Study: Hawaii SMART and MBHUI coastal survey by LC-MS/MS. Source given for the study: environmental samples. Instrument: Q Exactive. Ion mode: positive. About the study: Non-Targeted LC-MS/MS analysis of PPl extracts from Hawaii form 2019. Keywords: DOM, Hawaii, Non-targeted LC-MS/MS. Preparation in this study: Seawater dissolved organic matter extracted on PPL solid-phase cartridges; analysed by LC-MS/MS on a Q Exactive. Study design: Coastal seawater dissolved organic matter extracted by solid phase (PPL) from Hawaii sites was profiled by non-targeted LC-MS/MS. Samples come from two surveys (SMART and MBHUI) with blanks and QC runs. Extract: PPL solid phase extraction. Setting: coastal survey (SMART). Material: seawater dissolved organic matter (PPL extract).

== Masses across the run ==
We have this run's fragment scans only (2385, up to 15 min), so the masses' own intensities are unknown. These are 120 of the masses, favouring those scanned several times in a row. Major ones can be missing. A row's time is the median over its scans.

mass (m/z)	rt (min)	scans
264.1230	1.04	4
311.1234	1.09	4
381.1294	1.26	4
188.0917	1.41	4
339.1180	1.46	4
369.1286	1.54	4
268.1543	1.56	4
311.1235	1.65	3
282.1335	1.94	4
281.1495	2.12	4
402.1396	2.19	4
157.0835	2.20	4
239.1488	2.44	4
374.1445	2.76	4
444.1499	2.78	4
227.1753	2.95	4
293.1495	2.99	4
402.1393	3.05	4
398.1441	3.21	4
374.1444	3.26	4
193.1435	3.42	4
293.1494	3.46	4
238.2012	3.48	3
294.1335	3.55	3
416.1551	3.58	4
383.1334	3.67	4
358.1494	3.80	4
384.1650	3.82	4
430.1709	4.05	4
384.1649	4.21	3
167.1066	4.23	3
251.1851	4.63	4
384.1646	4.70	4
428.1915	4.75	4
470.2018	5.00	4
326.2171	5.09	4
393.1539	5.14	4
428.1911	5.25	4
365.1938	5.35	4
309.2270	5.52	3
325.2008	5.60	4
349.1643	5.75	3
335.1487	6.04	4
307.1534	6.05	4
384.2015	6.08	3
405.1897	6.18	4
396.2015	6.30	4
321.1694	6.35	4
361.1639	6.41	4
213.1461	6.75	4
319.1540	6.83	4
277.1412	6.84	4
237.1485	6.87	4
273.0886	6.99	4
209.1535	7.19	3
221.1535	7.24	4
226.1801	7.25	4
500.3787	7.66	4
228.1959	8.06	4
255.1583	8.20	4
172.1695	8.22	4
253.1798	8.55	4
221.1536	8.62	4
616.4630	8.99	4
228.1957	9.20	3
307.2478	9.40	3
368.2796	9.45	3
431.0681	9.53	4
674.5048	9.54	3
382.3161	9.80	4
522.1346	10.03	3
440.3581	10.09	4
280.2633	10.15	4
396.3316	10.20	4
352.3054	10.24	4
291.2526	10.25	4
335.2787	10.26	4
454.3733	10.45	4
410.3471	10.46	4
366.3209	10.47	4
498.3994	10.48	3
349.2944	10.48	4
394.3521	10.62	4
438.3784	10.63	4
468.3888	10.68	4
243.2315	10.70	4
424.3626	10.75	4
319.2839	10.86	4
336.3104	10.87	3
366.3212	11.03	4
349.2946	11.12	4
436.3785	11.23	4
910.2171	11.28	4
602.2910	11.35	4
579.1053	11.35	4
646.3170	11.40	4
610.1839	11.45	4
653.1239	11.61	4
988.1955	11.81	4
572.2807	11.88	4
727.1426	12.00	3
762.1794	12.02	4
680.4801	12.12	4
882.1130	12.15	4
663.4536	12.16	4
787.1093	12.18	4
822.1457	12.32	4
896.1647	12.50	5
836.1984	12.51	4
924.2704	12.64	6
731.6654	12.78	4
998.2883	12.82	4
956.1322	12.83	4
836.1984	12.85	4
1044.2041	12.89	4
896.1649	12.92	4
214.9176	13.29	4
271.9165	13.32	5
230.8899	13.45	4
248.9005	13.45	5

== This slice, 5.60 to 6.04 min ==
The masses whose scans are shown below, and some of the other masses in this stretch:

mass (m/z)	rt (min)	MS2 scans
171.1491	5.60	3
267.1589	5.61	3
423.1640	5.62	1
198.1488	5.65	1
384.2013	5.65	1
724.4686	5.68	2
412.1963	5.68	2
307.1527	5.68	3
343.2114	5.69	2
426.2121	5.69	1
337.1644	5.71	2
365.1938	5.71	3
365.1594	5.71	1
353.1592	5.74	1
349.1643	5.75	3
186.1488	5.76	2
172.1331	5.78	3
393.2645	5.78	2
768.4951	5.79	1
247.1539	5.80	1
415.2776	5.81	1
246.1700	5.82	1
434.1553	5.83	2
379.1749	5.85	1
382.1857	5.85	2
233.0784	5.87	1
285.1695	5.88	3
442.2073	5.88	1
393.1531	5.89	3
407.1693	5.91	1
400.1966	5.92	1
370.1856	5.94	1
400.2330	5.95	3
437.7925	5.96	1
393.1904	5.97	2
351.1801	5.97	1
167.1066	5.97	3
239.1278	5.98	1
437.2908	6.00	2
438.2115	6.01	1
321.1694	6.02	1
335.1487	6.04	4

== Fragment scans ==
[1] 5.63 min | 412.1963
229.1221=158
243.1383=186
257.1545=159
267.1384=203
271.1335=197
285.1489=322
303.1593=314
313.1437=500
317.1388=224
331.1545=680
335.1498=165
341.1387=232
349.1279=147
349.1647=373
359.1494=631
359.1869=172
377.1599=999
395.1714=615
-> Ion C20H30NO8+, likely [M+NH4]+ of C20H26O8; structure open. Estimated probability 0.97.
Assigned peaks: 229.1221 C15H17O2+; 243.1383 C16H19O2+; 257.1545 C17H21O2+; 267.1384 C18H19O2+; 271.1335 C17H19O3+; 285.1489 C18H21O3+; 303.1593 C18H23O4+; 313.1437 C19H21O4+; 317.1388 C18H21O5+; 331.1545 C19H23O5+; 335.1498 C18H23O6+ (loss of C2H7NO2); 341.1387 C20H21O5+; 349.1647 C19H25O6+ (loss of CH5NO2); 359.1494 C20H23O6+ (loss of 2 H2O + NH3); 377.1599 C20H25O7+ (loss of H2O + NH3); 395.1714 C20H27O8+ (loss of NH3)

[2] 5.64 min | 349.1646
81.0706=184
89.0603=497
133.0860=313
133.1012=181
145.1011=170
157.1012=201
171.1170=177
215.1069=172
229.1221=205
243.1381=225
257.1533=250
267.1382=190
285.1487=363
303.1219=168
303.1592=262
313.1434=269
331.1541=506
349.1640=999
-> Ion formula C19H25O6+; adduct and structure open. Estimated probability 1.00.
Assigned peaks: 81.0706 C6H9+; 89.0603 C4H9O2+; 133.0860 C6H13O3+; 133.1012 C10H13+; 145.1011 C11H13+; 157.1012 C12H13+; 171.1170 C13H15+; 215.1069 C14H15O2+; 229.1221 C15H17O2+; 243.1381 C16H19O2+; 267.1382 C18H19O2+; 285.1487 C18H21O3+ (loss of CH2O2 + H2O); 303.1592 C18H23O4+ (loss of CH2O2); 313.1434 C19H21O4+ (loss of 2 H2O); 331.1541 C19H23O5+ (loss of H2O); 349.1640 C19H25O6+ precursor

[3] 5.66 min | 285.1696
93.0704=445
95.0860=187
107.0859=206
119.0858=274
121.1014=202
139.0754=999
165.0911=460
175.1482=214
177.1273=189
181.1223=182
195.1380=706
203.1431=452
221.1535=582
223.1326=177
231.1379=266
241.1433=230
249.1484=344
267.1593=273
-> Ion C15H25O5+, likely [M+H]+ of C15H24O5; structure open. Estimated probability 0.97.
Assigned peaks: 93.0704 C7H9+; 95.0860 C7H11+; 107.0859 C8H11+; 119.0858 C9H11+; 121.1014 C9H13+; 139.0754 C8H11O2+; 165.0911 C10H13O2+; 175.1482 C13H19+; 177.1273 C12H17O+; 181.1223 C11H17O2+; 195.1380 C12H19O2+ (loss of C3H6O3); 203.1431 C14H19O+; 221.1535 C14H21O2+ (loss of CH2O2 + H2O); 223.1326 C13H19O3+ (loss of C2H6O2); 231.1379 C15H19O2+ (loss of 3 H2O); 241.1433 C13H21O4+ (loss of C2H4O); 249.1484 C15H21O3+ (loss of 2 H2O); 267.1593 C15H23O4+ (loss of H2O)

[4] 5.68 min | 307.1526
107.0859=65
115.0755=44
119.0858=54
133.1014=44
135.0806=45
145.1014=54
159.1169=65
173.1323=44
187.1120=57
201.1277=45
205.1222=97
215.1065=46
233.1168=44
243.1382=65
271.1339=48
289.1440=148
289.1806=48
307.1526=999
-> Losses from the precursor: H2O to 289.1440, CH2O2 + H2O to 243.1382, C6H10O5 to 145.1014. By mass alone: 159.1169 C12H15+, 145.1014 C11H13+, 135.0806 C9H11O+, 133.1014 C10H13+, 119.0858 C9H11+, 115.0755 C6H11O2+, 107.0859 C8H11+. Formula candidates: C16H20N4NaO+, score 0.11.

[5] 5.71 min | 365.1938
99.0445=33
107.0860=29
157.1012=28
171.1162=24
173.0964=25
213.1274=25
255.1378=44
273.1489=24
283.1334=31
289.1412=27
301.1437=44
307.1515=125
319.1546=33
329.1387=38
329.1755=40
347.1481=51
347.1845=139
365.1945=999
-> Ion C18H30NaO6+, likely [M+Na]+ of C18H30O6; structure open. This scan alone may not settle the call. Estimated probability 0.92.
Assigned peaks: 99.0445 C5H7O2+; 107.0860 C8H11+; 157.1012 C12H13+; 173.0964 C12H13O+; 213.1274 C15H17O+; 255.1378 C17H19O2+; 273.1489 C17H21O3+; 289.1412 C15H22NaO4+ (loss of C3H8O2); 307.1515 C15H24NaO5+ (loss of C3H6O); 347.1845 C18H28NaO5+ (loss of H2O); 365.1945 C18H30NaO6+ precursor

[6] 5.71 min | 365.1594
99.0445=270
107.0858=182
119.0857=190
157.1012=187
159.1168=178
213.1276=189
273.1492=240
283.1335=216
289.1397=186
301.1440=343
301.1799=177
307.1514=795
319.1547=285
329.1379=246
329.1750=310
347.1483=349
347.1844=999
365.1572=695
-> Ion C19H25O7+, likely [M+H]+ of C19H24O7; structure open. Estimated probability 0.86.
Assigned peaks: 99.0445 C5H7O2+; 107.0858 C8H11+; 119.0857 C9H11+; 157.1012 C12H13+; 159.1168 C12H15+; 213.1276 C15H17O+; 273.1492 C17H21O3+ (loss of C2H4O4); 283.1335 C18H19O3+; 301.1440 C18H21O4+ (loss of CH2O2 + H2O); 319.1547 C18H23O5+ (loss of CH2O2); 365.1572 C19H25O7+ precursor

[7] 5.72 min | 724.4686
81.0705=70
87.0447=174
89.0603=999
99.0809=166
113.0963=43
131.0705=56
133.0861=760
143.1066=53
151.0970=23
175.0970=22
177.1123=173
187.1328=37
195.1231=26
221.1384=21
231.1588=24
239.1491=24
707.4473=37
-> Best ion formula, uncertain: C32H70NO16+. Estimated probability 0.59.
Assigned peaks: 81.0705 C6H9+; 87.0447 C4H7O2+; 89.0603 C4H9O2+; 99.0809 C6H11O+; 113.0963 C7H13O+; 131.0705 C6H11O3+; 133.0861 C6H13O3+; 143.1066 C8H15O2+; 177.1123 C8H17O4+
Candidates for C32H66O16 [M+NH4]+, with the chance of each: OCCOCCOCCOCCOCCOCCOCCOCCCCOCCOCCOCCOCCOCCOCCOCCO (in silico) 11%; CCOCCOCCOCCOCCOCCOCCOCCOCCOCCOCCOCCOCCOCCOCCOCCO 4%; other 85%

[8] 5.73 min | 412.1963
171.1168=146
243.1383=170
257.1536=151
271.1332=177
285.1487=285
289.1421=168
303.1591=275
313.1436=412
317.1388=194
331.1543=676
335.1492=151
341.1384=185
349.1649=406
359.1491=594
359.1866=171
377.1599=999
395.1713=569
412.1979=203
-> Ion C20H30NO8+, likely [M+NH4]+ of C20H26O8; structure open. Estimated probability 0.98.
Assigned peaks: 171.1168 C13H15+; 243.1383 C16H19O2+; 257.1536 C17H21O2+; 271.1332 C17H19O3+; 285.1487 C18H21O3+; 303.1591 C18H23O4+; 313.1436 C19H21O4+; 317.1388 C18H21O5+; 331.1543 C19H23O5+; 335.1492 C18H23O6+ (loss of C2H7NO2); 341.1384 C20H21O5+; 349.1649 C19H25O6+ (loss of CH5NO2); 359.1491 C20H23O6+ (loss of 2 H2O + NH3); 377.1599 C20H25O7+ (loss of H2O + NH3); 395.1713 C20H27O8+ (loss of NH3); 412.1979 C20H30NO8+ precursor

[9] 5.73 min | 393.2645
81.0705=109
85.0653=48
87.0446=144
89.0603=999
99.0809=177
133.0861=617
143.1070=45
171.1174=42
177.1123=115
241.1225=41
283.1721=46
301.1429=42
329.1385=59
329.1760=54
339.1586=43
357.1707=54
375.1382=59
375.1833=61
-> Best ion formula, uncertain: C23H37O5+. Estimated probability 0.70.
Assigned peaks: 81.0705 C6H9+; 85.0653 C5H9O+; 87.0446 C4H7O2+; 99.0809 C6H11O+; 143.1070 C8H15O2+; 171.1174 C13H15+

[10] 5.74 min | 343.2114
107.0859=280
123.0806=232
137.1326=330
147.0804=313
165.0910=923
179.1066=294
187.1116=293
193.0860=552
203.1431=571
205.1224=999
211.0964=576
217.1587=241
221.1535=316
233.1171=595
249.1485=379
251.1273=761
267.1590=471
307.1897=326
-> Elutes with scan 5, and the two masses fit one molecule, C18H30O6, as [M+Na]+ there and [M+H]+ here. That would make the ion C18H31O6+.
Assigned peaks: 107.0859 C8H11+; 123.0806 C8H11O+; 137.1326 C10H17+; 147.0804 C10H11O+; 165.0910 C10H13O2+; 179.1066 C11H15O2+; 187.1116 C13H15O+; 211.0964 C11H15O4+; 217.1587 C15H21O+; 221.1535 C14H21O2+; 249.1485 C15H21O3+; 267.1590 C15H23O4+ (loss of C3H8O2)

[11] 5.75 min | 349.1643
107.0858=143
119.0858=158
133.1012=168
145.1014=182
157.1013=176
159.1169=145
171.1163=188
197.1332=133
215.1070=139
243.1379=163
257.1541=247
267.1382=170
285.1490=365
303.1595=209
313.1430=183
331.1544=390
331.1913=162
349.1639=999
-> Ion formula C19H25O6+; adduct and structure open. Estimated probability 1.00.
Assigned peaks: 107.0858 C8H11+; 119.0858 C9H11+; 133.1012 C10H13+; 145.1014 C11H13+; 157.1013 C12H13+; 159.1169 C12H15+; 197.1332 C15H17+; 215.1070 C14H15O2+; 243.1379 C16H19O2+; 257.1541 C17H21O2+ (loss of C2H4O4); 267.1382 C18H19O2+; 285.1490 C18H21O3+ (loss of CH2O2 + H2O); 303.1595 C18H23O4+ (loss of CH2O2); 331.1544 C19H23O5+ (loss of H2O); 349.1639 C19H25O6+ precursor

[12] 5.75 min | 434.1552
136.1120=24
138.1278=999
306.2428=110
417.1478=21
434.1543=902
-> By mass alone: 138.1278 C9H16N+. Formula candidates: C20H24N3O8+, score 0.60. The first would be C20H23N3O8 as [M+H]+.

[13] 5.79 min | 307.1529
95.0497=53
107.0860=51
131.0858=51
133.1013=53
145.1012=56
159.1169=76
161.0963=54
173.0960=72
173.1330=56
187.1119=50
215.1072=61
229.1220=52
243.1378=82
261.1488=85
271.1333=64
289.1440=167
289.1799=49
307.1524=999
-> Losses from the precursor: H2O to 289.1440, 2 H2O to 271.1333, CH2O2 to 261.1488, CH2O2 + H2O to 243.1378. By mass alone: 173.1330 C13H17+, 159.1169 C12H15+, 145.1012 C11H13+, 133.1013 C10H13+, 131.0858 C10H11+, 107.0860 C8H11+, 95.0497 C6H7O+.

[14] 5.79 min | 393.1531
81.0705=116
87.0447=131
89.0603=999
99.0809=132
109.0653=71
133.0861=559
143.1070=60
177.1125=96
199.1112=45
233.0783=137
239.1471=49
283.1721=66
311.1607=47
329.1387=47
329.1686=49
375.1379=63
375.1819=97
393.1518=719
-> By mass alone: 143.1070 C8H15O2+, 133.0861 C6H13O3+, 109.0653 C7H9O+, 99.0809 C6H11O+, 89.0603 C4H9O2+, 87.0447 C4H7O2+, 81.0705 C6H9+. Formula candidates: C14H26N4O7P+, score 0.09.

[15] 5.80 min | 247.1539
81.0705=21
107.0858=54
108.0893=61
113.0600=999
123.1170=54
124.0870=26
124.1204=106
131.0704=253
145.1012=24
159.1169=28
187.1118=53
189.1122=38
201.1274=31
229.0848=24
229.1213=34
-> Ion C12H23O5+, likely [M+H]+ of C12H22O5; structure open. Estimated probability 0.81.
Assigned peaks: 107.0858 C8H11+; 113.0600 C6H9O2+; 123.1170 C9H15+; 131.0704 C6H11O3+

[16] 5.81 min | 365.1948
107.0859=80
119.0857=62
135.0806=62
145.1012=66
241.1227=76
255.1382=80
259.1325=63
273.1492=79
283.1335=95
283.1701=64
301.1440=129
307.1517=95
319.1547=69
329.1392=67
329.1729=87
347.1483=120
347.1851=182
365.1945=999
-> Ion C18H30NaO6+, likely [M+Na]+ of C18H30O6; structure open. This scan alone may not settle the call. Estimated probability 0.84.
Assigned peaks: 107.0859 C8H11+; 119.0857 C9H11+; 135.0806 C9H11O+; 145.1012 C11H13+; 241.1227 C16H17O2+; 255.1382 C17H19O2+; 273.1492 C17H21O3+; 307.1517 C15H24NaO5+ (loss of C3H6O); 347.1851 C18H28NaO5+ (loss of H2O); 365.1945 C18H30NaO6+ precursor

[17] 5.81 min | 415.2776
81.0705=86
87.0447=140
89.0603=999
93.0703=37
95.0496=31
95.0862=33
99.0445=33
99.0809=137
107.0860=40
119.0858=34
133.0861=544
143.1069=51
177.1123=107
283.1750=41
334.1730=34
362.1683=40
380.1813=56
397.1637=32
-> By mass alone: 143.1069 C8H15O2+, 133.0861 C6H13O3+, 99.0809 C6H11O+, 89.0603 C4H9O2+, 87.0447 C4H7O2+, 81.0705 C6H9+.

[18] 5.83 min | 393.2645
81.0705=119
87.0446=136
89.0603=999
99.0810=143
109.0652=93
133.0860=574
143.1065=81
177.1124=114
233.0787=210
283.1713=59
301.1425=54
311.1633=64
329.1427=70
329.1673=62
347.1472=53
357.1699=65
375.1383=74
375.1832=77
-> Best ion formula, uncertain: C23H37O5+. Estimated probability 0.70.
Assigned peaks: 81.0705 C6H9+; 87.0446 C4H7O2+; 99.0810 C6H11O+; 109.0652 C7H9O+; 143.1065 C8H15O2+

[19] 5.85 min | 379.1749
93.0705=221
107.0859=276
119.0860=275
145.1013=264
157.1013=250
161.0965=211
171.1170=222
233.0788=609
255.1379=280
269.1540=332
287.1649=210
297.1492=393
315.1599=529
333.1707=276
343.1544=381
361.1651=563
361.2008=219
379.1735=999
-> Ion C20H27O7+, likely [M+H]+ of C20H26O7; structure open. Estimated probability 0.93.
Assigned peaks: 93.0705 C7H9+; 107.0859 C8H11+; 119.0860 C9H11+; 145.1013 C11H13+; 157.1013 C12H13+; 161.0965 C11H13O+; 171.1170 C13H15+; 255.1379 C17H19O2+; 269.1540 C18H21O2+; 287.1649 C18H23O3+ (loss of C2H4O4); 297.1492 C19H21O3+; 315.1599 C19H23O4+ (loss of CH2O2 + H2O); 333.1707 C19H25O5+ (loss of CH2O2); 343.1544 C20H23O5+ (loss of 2 H2O); 361.1651 C20H25O6+ (loss of H2O); 379.1735 C20H27O7+ precursor

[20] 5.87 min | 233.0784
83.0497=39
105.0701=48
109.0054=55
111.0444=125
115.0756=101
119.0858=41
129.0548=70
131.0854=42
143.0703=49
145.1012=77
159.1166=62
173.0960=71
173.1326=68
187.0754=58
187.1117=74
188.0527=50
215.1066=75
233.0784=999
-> Ion C11H14NaO4+, likely [M+Na]+ of C11H14O4; structure open. Estimated probability 0.84.
Assigned peaks: 83.0497 C5H7O+; 105.0701 C8H9+; 111.0444 C6H7O2+; 115.0756 C6H11O2+; 119.0858 C9H11+; 129.0548 C6H9O3+; 131.0854 C10H11+; 143.0703 C7H11O3+ (loss of C4H3NaO); 233.0784 C11H14NaO4+ precursor

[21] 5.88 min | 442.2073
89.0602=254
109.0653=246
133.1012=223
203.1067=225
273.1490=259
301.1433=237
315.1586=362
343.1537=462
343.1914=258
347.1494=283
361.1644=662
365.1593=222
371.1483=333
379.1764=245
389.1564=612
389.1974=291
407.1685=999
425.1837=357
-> Ion C21H32NO9+, likely [M+NH4]+ of C21H28O9; structure open. Estimated probability 0.96.
Assigned peaks: 89.0602 C4H9O2+; 109.0653 C7H9O+; 133.1012 C10H13+; 203.1067 C13H15O2+; 273.1490 C17H21O3+; 347.1494 C19H23O6+; 361.1644 C20H25O6+; 379.1764 C20H27O7+ (loss of CH5NO2)

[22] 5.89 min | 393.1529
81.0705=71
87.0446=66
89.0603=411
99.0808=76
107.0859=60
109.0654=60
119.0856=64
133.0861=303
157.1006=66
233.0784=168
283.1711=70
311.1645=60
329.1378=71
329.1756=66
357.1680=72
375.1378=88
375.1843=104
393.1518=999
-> Losses from the precursor: CH2O2 + H2O to 329.1378. By mass alone: 133.0861 C6H13O3+, 119.0856 C9H11+, 109.0654 C7H9O+, 107.0859 C8H11+, 99.0808 C6H11O+, 89.0603 C4H9O2+, 87.0446 C4H7O2+, 81.0705 C6H9+.

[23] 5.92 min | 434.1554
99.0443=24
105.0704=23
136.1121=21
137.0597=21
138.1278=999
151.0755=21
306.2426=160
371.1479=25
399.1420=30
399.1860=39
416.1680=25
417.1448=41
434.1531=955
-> By mass alone: 138.1278 C9H16N+. Formula candidates: C20H24N3O8+, score 0.43.

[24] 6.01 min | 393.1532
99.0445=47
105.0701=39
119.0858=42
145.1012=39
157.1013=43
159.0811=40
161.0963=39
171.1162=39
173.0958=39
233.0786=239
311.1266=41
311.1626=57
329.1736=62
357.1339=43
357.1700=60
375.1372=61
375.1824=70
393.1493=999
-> Losses from the precursor: 2 H2O to 357.1339. By mass alone: 157.1013 C12H13+, 145.1012 C11H13+, 119.0858 C9H11+, 105.0701 C8H9+, 99.0445 C5H7O2+.

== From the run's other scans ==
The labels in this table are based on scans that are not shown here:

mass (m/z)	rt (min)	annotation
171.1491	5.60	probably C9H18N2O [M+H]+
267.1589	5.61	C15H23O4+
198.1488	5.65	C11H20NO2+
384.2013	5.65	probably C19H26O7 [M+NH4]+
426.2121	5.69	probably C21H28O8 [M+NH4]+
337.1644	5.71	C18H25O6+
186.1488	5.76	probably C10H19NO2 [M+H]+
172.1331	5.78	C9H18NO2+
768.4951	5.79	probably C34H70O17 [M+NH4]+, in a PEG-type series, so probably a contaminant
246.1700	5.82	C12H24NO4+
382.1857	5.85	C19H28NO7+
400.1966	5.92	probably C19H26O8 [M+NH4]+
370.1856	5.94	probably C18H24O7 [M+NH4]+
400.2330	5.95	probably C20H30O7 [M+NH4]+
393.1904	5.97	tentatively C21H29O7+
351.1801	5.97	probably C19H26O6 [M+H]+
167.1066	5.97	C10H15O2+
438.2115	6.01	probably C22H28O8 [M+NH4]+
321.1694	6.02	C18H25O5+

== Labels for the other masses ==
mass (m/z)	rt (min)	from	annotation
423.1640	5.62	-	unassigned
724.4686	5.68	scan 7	tentatively C32H70NO16+, in a PEG-type series, so probably a contaminant
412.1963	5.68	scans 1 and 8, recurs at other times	probably C20H26O8 [M+NH4]+ (perhaps background, or a peak's tail)
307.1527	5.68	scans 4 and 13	unassigned
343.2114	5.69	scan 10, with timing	probably [M+H]+ of the molecule that gives 365.1938 (C18H30O6)
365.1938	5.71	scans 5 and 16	probably C18H30O6 [M+Na]+
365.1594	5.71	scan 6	probably C19H24O7 [M+H]+
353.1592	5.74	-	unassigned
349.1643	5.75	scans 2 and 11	C19H25O6+
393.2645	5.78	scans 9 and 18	tentatively C23H37O5+
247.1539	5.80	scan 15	probably C12H22O5 [M+H]+
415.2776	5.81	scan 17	unassigned
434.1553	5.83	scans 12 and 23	unassigned
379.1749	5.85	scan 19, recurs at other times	probably C20H26O7 [M+H]+ (perhaps background, or a peak's tail)
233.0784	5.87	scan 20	probably C11H14O4 [M+Na]+
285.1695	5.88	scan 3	probably C15H24O5 [M+H]+
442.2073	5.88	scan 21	probably C21H28O9 [M+NH4]+
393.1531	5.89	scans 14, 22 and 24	unassigned
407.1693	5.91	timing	probably [M+H-H2O]+ of the molecule that gives 442.2073 (C21H28O9)
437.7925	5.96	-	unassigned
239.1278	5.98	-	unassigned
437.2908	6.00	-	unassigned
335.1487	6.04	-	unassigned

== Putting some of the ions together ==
- At 5.71 min, 2 masses probably come from one molecule, C18H30O6: 365.1938 [M+Na]+ and 343.2114 [M+H]+.
- At 5.88 min, 2 masses probably come from one molecule, C21H28O9: 442.2073 [M+NH4]+ and 407.1693 [M+H-H2O]+.